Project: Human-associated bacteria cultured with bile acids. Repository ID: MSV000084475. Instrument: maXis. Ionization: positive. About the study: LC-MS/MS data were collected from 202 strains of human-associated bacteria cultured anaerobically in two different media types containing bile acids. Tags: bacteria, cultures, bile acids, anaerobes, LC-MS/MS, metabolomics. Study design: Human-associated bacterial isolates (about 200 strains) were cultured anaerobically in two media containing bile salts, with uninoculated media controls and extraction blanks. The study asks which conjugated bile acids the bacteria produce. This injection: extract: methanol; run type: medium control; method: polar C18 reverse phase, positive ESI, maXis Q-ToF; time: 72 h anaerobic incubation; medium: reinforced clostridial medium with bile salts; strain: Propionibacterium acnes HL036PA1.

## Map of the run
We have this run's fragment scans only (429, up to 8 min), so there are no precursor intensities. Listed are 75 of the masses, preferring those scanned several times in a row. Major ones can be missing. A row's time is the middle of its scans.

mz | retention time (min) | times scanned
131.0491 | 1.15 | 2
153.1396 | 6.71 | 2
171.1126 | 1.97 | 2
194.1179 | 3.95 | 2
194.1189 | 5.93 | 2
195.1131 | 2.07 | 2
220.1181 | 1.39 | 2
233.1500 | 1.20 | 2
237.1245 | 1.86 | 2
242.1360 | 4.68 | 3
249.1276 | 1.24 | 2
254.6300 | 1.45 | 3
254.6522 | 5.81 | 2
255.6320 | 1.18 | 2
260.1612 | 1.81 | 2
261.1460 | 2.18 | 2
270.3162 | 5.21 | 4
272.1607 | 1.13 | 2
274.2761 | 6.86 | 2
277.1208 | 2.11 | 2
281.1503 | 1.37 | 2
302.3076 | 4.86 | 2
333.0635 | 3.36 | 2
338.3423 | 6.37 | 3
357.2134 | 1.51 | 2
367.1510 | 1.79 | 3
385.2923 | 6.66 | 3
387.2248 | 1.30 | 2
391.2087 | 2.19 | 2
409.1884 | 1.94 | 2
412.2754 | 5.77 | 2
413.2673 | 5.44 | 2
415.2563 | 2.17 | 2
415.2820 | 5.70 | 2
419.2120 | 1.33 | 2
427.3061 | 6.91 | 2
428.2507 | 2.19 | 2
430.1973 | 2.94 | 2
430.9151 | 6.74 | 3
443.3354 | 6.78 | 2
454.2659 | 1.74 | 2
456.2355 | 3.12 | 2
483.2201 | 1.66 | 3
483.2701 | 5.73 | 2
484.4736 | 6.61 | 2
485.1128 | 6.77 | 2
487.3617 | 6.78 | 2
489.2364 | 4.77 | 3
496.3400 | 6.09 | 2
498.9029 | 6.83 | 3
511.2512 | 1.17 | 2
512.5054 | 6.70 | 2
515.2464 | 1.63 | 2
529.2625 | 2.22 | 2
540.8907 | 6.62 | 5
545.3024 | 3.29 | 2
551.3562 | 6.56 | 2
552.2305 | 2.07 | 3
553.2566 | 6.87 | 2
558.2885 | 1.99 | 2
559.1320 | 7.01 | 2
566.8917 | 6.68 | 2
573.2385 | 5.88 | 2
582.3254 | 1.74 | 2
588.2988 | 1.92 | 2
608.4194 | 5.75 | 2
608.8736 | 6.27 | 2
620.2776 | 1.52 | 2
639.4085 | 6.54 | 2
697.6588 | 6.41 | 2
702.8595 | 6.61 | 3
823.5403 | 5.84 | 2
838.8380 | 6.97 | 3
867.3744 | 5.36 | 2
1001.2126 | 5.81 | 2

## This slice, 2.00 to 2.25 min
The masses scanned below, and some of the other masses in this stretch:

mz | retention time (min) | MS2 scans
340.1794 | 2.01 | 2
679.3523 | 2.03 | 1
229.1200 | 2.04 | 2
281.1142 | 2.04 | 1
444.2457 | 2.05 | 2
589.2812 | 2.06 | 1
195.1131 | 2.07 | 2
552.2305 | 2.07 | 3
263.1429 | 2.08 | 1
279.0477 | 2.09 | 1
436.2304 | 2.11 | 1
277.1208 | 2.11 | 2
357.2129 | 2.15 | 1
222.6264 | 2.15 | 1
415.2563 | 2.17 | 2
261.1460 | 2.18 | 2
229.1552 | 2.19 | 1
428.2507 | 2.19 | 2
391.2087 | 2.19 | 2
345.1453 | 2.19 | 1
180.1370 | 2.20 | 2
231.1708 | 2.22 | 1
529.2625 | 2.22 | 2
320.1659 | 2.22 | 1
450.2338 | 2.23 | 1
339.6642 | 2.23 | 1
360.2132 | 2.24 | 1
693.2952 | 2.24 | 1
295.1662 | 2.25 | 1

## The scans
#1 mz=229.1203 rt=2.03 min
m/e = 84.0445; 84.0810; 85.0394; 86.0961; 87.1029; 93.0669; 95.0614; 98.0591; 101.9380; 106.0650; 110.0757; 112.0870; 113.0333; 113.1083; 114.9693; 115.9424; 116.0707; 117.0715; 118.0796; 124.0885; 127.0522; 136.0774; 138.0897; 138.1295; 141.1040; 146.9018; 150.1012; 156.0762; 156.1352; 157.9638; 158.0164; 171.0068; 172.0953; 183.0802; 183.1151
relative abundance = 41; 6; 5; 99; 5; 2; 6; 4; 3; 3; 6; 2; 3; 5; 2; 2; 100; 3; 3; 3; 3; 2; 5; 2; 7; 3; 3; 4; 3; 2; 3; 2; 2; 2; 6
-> Likely formula C10H16N2O4 ([M+H]+, ion C10H17N2O4+). Likely class: Carboxylic acids and derivatives.
Annotated peaks: 84.0445 C4H6NO+; 84.0810 C5H10N+; 85.0394 C3H5N2O+; 86.0961 C5H12N+; 95.0614 C5H7N2+; 113.1083 C6H13N2+; 116.0707 C5H10NO2+

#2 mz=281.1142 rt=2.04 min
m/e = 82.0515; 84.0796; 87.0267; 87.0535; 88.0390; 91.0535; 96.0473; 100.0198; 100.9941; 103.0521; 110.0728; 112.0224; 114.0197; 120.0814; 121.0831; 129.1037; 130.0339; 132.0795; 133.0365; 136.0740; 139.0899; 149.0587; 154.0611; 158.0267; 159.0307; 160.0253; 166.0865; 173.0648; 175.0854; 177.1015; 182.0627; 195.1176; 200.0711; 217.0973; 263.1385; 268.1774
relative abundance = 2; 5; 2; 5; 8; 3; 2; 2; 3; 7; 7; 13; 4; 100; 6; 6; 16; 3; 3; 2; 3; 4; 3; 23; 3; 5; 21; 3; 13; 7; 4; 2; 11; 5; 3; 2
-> [M+H]+ of C13H16N2O5; a weak lead is Asp-Phe, NC(CC(=O)O)C(=O)NC(Cc1ccccc1)C(=O)O or something close to it. Likely class: Carboxylic acids and derivatives.
Annotated peaks: 88.0390 C3H6NO2+; 120.0814 C8H10N+; 166.0865 C9H12NO2+; 177.1015 C10H13N2O+; 200.0711 C12H10NO2+; 217.0973 C12H13N2O2+

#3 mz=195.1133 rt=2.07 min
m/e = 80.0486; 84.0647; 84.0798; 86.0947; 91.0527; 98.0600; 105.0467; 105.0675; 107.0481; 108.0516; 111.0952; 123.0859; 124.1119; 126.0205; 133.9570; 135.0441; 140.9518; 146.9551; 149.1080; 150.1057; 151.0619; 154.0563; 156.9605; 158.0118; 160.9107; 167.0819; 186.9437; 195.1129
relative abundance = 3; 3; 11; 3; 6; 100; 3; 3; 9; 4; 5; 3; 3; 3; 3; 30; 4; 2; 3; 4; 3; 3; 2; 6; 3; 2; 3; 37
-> The ion is C10H15N2O2+. This scan alone may not settle the call.
Annotated peaks: 98.0600 C5H8NO+; 135.0441 C8H7O2+; 195.1129 C10H15N2O2+ (precursor)

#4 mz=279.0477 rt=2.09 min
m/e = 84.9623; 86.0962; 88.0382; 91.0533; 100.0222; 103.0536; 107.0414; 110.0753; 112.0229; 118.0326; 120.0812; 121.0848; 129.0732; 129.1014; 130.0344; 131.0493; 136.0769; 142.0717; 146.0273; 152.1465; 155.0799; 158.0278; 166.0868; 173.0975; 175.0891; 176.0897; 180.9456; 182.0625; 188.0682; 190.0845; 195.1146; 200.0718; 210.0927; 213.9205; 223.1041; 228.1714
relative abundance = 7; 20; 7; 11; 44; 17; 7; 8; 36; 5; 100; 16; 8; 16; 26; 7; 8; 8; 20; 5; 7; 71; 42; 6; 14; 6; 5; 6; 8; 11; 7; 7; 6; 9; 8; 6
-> Fragments with one fitting formula: 103.0536 C8H7+. No confident formula. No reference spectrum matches.

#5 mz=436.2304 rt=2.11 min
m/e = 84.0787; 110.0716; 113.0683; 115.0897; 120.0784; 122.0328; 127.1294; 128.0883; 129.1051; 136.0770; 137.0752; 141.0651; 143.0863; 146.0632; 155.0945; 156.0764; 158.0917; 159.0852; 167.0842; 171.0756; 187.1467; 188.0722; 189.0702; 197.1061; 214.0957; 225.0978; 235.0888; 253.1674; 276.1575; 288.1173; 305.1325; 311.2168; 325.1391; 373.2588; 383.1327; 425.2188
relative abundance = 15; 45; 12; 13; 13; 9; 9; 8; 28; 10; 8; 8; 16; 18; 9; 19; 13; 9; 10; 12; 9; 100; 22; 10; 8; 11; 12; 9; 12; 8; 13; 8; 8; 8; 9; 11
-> Fragments with one fitting formula: 158.0917 C6H12N3O2+, 156.0764 C6H10N3O2+, 143.0863 C11H11+, 141.0651 C6H9N2O2+. No confident formula. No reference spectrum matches.

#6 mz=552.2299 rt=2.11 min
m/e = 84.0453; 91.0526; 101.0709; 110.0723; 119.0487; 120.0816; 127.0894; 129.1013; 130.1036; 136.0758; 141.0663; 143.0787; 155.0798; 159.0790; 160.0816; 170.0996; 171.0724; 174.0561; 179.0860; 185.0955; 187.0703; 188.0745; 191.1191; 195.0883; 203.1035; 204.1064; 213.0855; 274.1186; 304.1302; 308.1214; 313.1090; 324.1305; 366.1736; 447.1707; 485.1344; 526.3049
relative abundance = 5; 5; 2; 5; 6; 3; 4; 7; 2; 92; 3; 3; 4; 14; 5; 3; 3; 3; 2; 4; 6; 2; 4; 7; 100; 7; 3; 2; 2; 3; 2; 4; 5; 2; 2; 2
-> [M+H]+ of C24H33N5O10; a weak lead is CC(NC(=O)C(N)CC(=O)O)C(=O)NC(Cc1ccc(O)cc1)C(=O)N1CCCC1C(=O)NC(CO)C(=O)O or something close to it. Likely class: Polypeptides.
Annotated peaks: 84.0453 C4H6NO+; 119.0487 C8H7O+; 136.0758 C8H10NO+; 159.0790 C9H9N3+•; 191.1191 C11H15N2O+; 195.0883 C8H11N4O2+; 203.1035 C8H15N2O4+

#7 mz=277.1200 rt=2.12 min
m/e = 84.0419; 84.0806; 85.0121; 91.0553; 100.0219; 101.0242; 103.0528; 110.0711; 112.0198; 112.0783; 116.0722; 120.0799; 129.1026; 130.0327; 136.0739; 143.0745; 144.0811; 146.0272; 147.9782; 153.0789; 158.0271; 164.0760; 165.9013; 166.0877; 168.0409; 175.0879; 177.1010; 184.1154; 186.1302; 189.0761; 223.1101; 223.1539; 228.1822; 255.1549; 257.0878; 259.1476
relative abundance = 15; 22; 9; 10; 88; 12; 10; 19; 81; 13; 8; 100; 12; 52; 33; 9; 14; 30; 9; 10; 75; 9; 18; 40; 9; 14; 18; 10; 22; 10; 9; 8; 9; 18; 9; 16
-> Best ion formula, uncertain: C14H17N2O4+. This scan alone may not settle the call. Some main peaks are unassigned, so the spectrum may be mixed.

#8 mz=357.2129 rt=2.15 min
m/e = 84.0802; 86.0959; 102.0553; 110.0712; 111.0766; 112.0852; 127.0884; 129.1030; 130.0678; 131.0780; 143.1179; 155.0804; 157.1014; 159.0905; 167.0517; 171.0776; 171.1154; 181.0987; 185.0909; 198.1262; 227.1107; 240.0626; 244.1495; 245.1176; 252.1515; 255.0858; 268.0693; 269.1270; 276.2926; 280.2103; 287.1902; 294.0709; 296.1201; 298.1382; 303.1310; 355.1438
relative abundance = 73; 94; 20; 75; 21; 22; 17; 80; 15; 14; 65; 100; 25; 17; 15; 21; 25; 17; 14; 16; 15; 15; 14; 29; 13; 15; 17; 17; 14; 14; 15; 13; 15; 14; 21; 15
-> Best ion formula, uncertain: C16H29N4O5+. This scan alone may not settle the call.
Annotated peaks: 84.0802 C5H10N+; 86.0959 C5H12N+; 102.0553 C4H8NO2+; 110.0712 C5H8N3+; 129.1030 C6H13N2O+; 143.1179 C7H15N2O+; 157.1014 C12H13+; 171.0776 C7H11N2O3+; 255.0858 C10H13N3O5+•; 269.1270 C13H19NO5+•; 298.1382 C13H20N3O5+

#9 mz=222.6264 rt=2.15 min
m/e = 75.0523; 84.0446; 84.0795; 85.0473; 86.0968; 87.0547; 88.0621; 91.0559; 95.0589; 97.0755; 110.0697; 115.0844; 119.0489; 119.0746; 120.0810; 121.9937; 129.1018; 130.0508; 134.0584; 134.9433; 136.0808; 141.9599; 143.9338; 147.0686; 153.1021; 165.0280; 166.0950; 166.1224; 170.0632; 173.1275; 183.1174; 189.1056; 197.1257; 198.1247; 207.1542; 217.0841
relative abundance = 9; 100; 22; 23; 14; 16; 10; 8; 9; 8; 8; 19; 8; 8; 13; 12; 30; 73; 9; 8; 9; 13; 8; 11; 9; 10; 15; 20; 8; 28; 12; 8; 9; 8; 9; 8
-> No confident formula. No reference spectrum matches.

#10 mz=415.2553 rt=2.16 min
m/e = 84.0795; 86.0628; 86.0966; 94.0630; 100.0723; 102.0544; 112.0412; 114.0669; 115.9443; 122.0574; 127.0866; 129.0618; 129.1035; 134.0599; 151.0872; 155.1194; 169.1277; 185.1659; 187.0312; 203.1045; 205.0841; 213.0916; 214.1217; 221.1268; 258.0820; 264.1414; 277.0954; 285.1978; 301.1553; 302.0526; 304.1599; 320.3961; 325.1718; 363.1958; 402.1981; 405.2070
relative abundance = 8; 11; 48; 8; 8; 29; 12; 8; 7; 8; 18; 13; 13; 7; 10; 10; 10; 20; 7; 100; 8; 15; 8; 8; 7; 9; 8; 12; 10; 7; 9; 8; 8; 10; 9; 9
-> Fragments with one fitting formula: 102.0544 C4H8NO2+, 86.0966 C5H12N+. No confident formula. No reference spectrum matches.

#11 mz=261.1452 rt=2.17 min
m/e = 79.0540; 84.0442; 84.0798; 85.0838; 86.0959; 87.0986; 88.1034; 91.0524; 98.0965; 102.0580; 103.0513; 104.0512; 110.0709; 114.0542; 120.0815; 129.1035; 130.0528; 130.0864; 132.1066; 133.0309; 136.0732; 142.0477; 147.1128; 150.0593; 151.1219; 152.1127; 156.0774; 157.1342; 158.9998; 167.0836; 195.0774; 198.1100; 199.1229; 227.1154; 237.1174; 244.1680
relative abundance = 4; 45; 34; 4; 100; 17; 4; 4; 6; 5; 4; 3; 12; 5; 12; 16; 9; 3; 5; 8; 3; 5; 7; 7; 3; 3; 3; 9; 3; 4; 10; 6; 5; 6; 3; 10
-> [M+H]+ of C11H20N2O5; probably gamma-Glutamylleucine, CC(C)CC(NC(=O)CCC(N)C(=O)O)C(=O)O or a near isomer. Likely class: Carboxylic acids and derivatives.
Possible structures for C11H20N2O5 [M+H]+ (probability): 43% gamma-Glutamylleucine, CC(C)CC(NC(=O)CCC(N)C(=O)O)C(=O)O; 11% gamma-Glu-Ile, CCC(C)C(NC(=O)CCC(N)C(=O)O)C(=O)O; 46% none of these
Annotated peaks: 84.0442 C4H6NO+; 86.0959 C5H12N+; 98.0965 C6H12N+; 114.0542 C5H8NO2+; 120.0815 C8H10N+; 147.1128 C6H15N2O2+; 157.1342 C8H17N2O+; 195.0774 C9H11N2O3+

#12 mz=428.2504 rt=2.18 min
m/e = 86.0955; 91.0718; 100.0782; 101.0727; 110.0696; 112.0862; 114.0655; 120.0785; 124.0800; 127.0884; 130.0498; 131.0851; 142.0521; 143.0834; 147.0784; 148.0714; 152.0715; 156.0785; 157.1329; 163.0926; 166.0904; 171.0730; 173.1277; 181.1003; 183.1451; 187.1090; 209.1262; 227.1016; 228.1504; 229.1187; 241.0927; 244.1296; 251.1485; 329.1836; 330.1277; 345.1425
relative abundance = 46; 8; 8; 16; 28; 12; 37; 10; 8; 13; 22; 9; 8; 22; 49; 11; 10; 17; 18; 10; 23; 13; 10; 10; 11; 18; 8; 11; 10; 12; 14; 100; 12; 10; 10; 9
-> Best ion formula, uncertain: C19H34N5O6+.
Annotated peaks: 112.0862 C5H10N3+; 114.0655 C4H8N3O+; 130.0498 C5H8NO3+; 131.0851 C10H11+; 147.0784 C8H9N3+•; 148.0714 C4H10N3O3+; 152.0715 C8H10NO2+; 157.1329 C8H17N2O+; 173.1277 C8H17N2O2+; 181.1003 C14H13+; 187.1090 C8H15N2O3+; 228.1504 C14H18N3+; 229.1187 C10H17N2O4+; 241.0927 C9H13N4O4+; 244.1296 C10H18N3O4+; 251.1485 C11H23O6+

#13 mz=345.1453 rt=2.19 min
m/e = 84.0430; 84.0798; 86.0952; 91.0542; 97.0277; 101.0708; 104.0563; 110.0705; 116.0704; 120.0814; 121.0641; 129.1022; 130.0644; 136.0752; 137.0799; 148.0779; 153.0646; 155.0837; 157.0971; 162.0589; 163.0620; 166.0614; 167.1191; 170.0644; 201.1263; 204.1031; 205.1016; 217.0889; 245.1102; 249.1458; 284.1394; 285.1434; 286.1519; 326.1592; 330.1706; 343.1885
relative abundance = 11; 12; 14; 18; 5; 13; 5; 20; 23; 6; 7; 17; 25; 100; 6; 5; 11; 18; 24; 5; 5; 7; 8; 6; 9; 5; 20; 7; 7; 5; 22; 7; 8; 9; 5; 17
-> Best ion formula, uncertain: C18H21N2O5+.
Possible structures for C18H20N2O5 [M+H]+ (probability): 23% Tyr-Tyr, NC(Cc1ccc(O)cc1)C(=O)NC(Cc1ccc(O)cc1)C(=O)O; 77% none of these
Annotated peaks: 91.0542 C7H7+; 97.0277 C5H5O2+; 101.0708 C4H9N2O+; 116.0704 C5H10NO2+; 120.0814 C8H10N+; 121.0641 C8H9O+; 129.1022 C6H13N2O+; 130.0644 C9H8N+; 136.0752 C8H10NO+; 157.0971 C7H13N2O2+; 204.1031 C12H14NO2+; 205.1016 C16H13+

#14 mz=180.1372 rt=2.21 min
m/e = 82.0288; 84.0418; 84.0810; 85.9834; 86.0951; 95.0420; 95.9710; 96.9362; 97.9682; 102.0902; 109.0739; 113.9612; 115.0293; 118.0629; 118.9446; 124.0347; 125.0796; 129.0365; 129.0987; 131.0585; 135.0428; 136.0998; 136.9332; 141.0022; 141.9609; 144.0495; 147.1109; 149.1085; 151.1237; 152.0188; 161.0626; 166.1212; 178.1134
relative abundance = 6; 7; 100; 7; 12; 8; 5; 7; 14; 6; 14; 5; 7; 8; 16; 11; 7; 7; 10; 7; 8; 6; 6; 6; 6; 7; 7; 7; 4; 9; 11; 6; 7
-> Fragments with one fitting formula: 84.0810 C5H10N+, 82.0288 C4H4NO+. No confident formula. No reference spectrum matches.

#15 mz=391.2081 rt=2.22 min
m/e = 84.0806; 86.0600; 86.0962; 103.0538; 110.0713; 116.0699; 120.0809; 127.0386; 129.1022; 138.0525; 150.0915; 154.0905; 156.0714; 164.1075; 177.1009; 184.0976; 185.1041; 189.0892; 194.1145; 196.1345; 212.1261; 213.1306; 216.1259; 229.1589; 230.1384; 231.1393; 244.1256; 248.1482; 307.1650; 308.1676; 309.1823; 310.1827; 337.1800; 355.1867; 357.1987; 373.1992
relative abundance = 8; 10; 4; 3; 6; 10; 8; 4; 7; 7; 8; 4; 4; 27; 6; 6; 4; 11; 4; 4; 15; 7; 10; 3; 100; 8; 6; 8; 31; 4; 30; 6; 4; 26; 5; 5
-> Likely formula C17H30N2O8 ([M+H]+, ion C17H31N2O8+). Likely class: Carboxylic acids and derivatives. This scan alone may not settle the call.
Possible structures for C17H30N2O8 [M+H]+ (probability): 16% CC(C)CC(NCC(=O)C(O)C(O)C(O)CO)C(=O)N1CCCC1C(=O)O (in silico); 84% none of these
Annotated peaks: 84.0806 C5H10N+; 86.0600 C4H8NO+; 116.0699 C5H10NO2+; 120.0809 C8H10N+; 129.1022 C6H13N2O+; 150.0915 C9H12NO+; 164.1075 C10H14NO+; 184.0976 C9H14NO3+; 196.1345 C11H18NO2+; 230.1384 C11H20NO4+; 248.1482 C11H22NO5+; 307.1650 C16H23N2O4+; 309.1823 C16H25N2O4+; 355.1867 C17H27N2O6+; 373.1992 C17H29N2O7+

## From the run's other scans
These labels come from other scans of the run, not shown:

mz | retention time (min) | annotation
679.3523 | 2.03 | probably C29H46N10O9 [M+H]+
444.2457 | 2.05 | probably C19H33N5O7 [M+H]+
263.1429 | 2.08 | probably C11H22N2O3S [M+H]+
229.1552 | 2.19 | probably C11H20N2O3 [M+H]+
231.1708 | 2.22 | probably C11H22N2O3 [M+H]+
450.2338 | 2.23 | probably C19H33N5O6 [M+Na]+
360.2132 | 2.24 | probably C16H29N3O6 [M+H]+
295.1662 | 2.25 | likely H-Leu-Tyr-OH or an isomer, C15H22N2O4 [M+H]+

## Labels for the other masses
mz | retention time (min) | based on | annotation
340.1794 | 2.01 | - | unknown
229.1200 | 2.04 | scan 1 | probably C10H16N2O4 [M+H]+
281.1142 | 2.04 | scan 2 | tentatively Asp-Phe or an isomer, C13H16N2O5 [M+H]+
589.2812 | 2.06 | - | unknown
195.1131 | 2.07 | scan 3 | probably C10H15N2O2+
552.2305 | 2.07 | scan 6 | tentatively CC(NC(=O)C(N)CC(=O)O)C(=O)NC(Cc1ccc(O)cc1)C(=O)N1CCCC1C(=O)NC(CO)C(=O)O or an isomer, C24H33N5O10 [M+H]+
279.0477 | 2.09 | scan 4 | unknown
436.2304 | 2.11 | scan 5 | unknown
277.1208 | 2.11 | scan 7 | tentatively C14H17N2O4+ (the spectrum may be mixed)
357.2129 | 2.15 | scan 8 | tentatively C16H29N4O5+
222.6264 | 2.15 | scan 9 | unknown
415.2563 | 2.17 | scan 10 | unknown
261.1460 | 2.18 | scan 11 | likely gamma-Glutamylleucine or an isomer, C11H20N2O5 [M+H]+
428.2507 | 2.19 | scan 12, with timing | probably [M+H]+ of the molecule that gives 450.2338 (C19H33N5O6)
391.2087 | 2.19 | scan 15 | probably C17H30N2O8 [M+H]+
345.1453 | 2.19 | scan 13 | tentatively C18H21N2O5+
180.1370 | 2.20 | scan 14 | unknown
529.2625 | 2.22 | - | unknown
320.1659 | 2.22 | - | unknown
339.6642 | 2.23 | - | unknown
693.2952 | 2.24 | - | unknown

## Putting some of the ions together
- At 2.23 min, 2 masses probably come from one molecule, C19H33N5O6: 450.2338 [M+Na]+ and 428.2507 [M+H]+.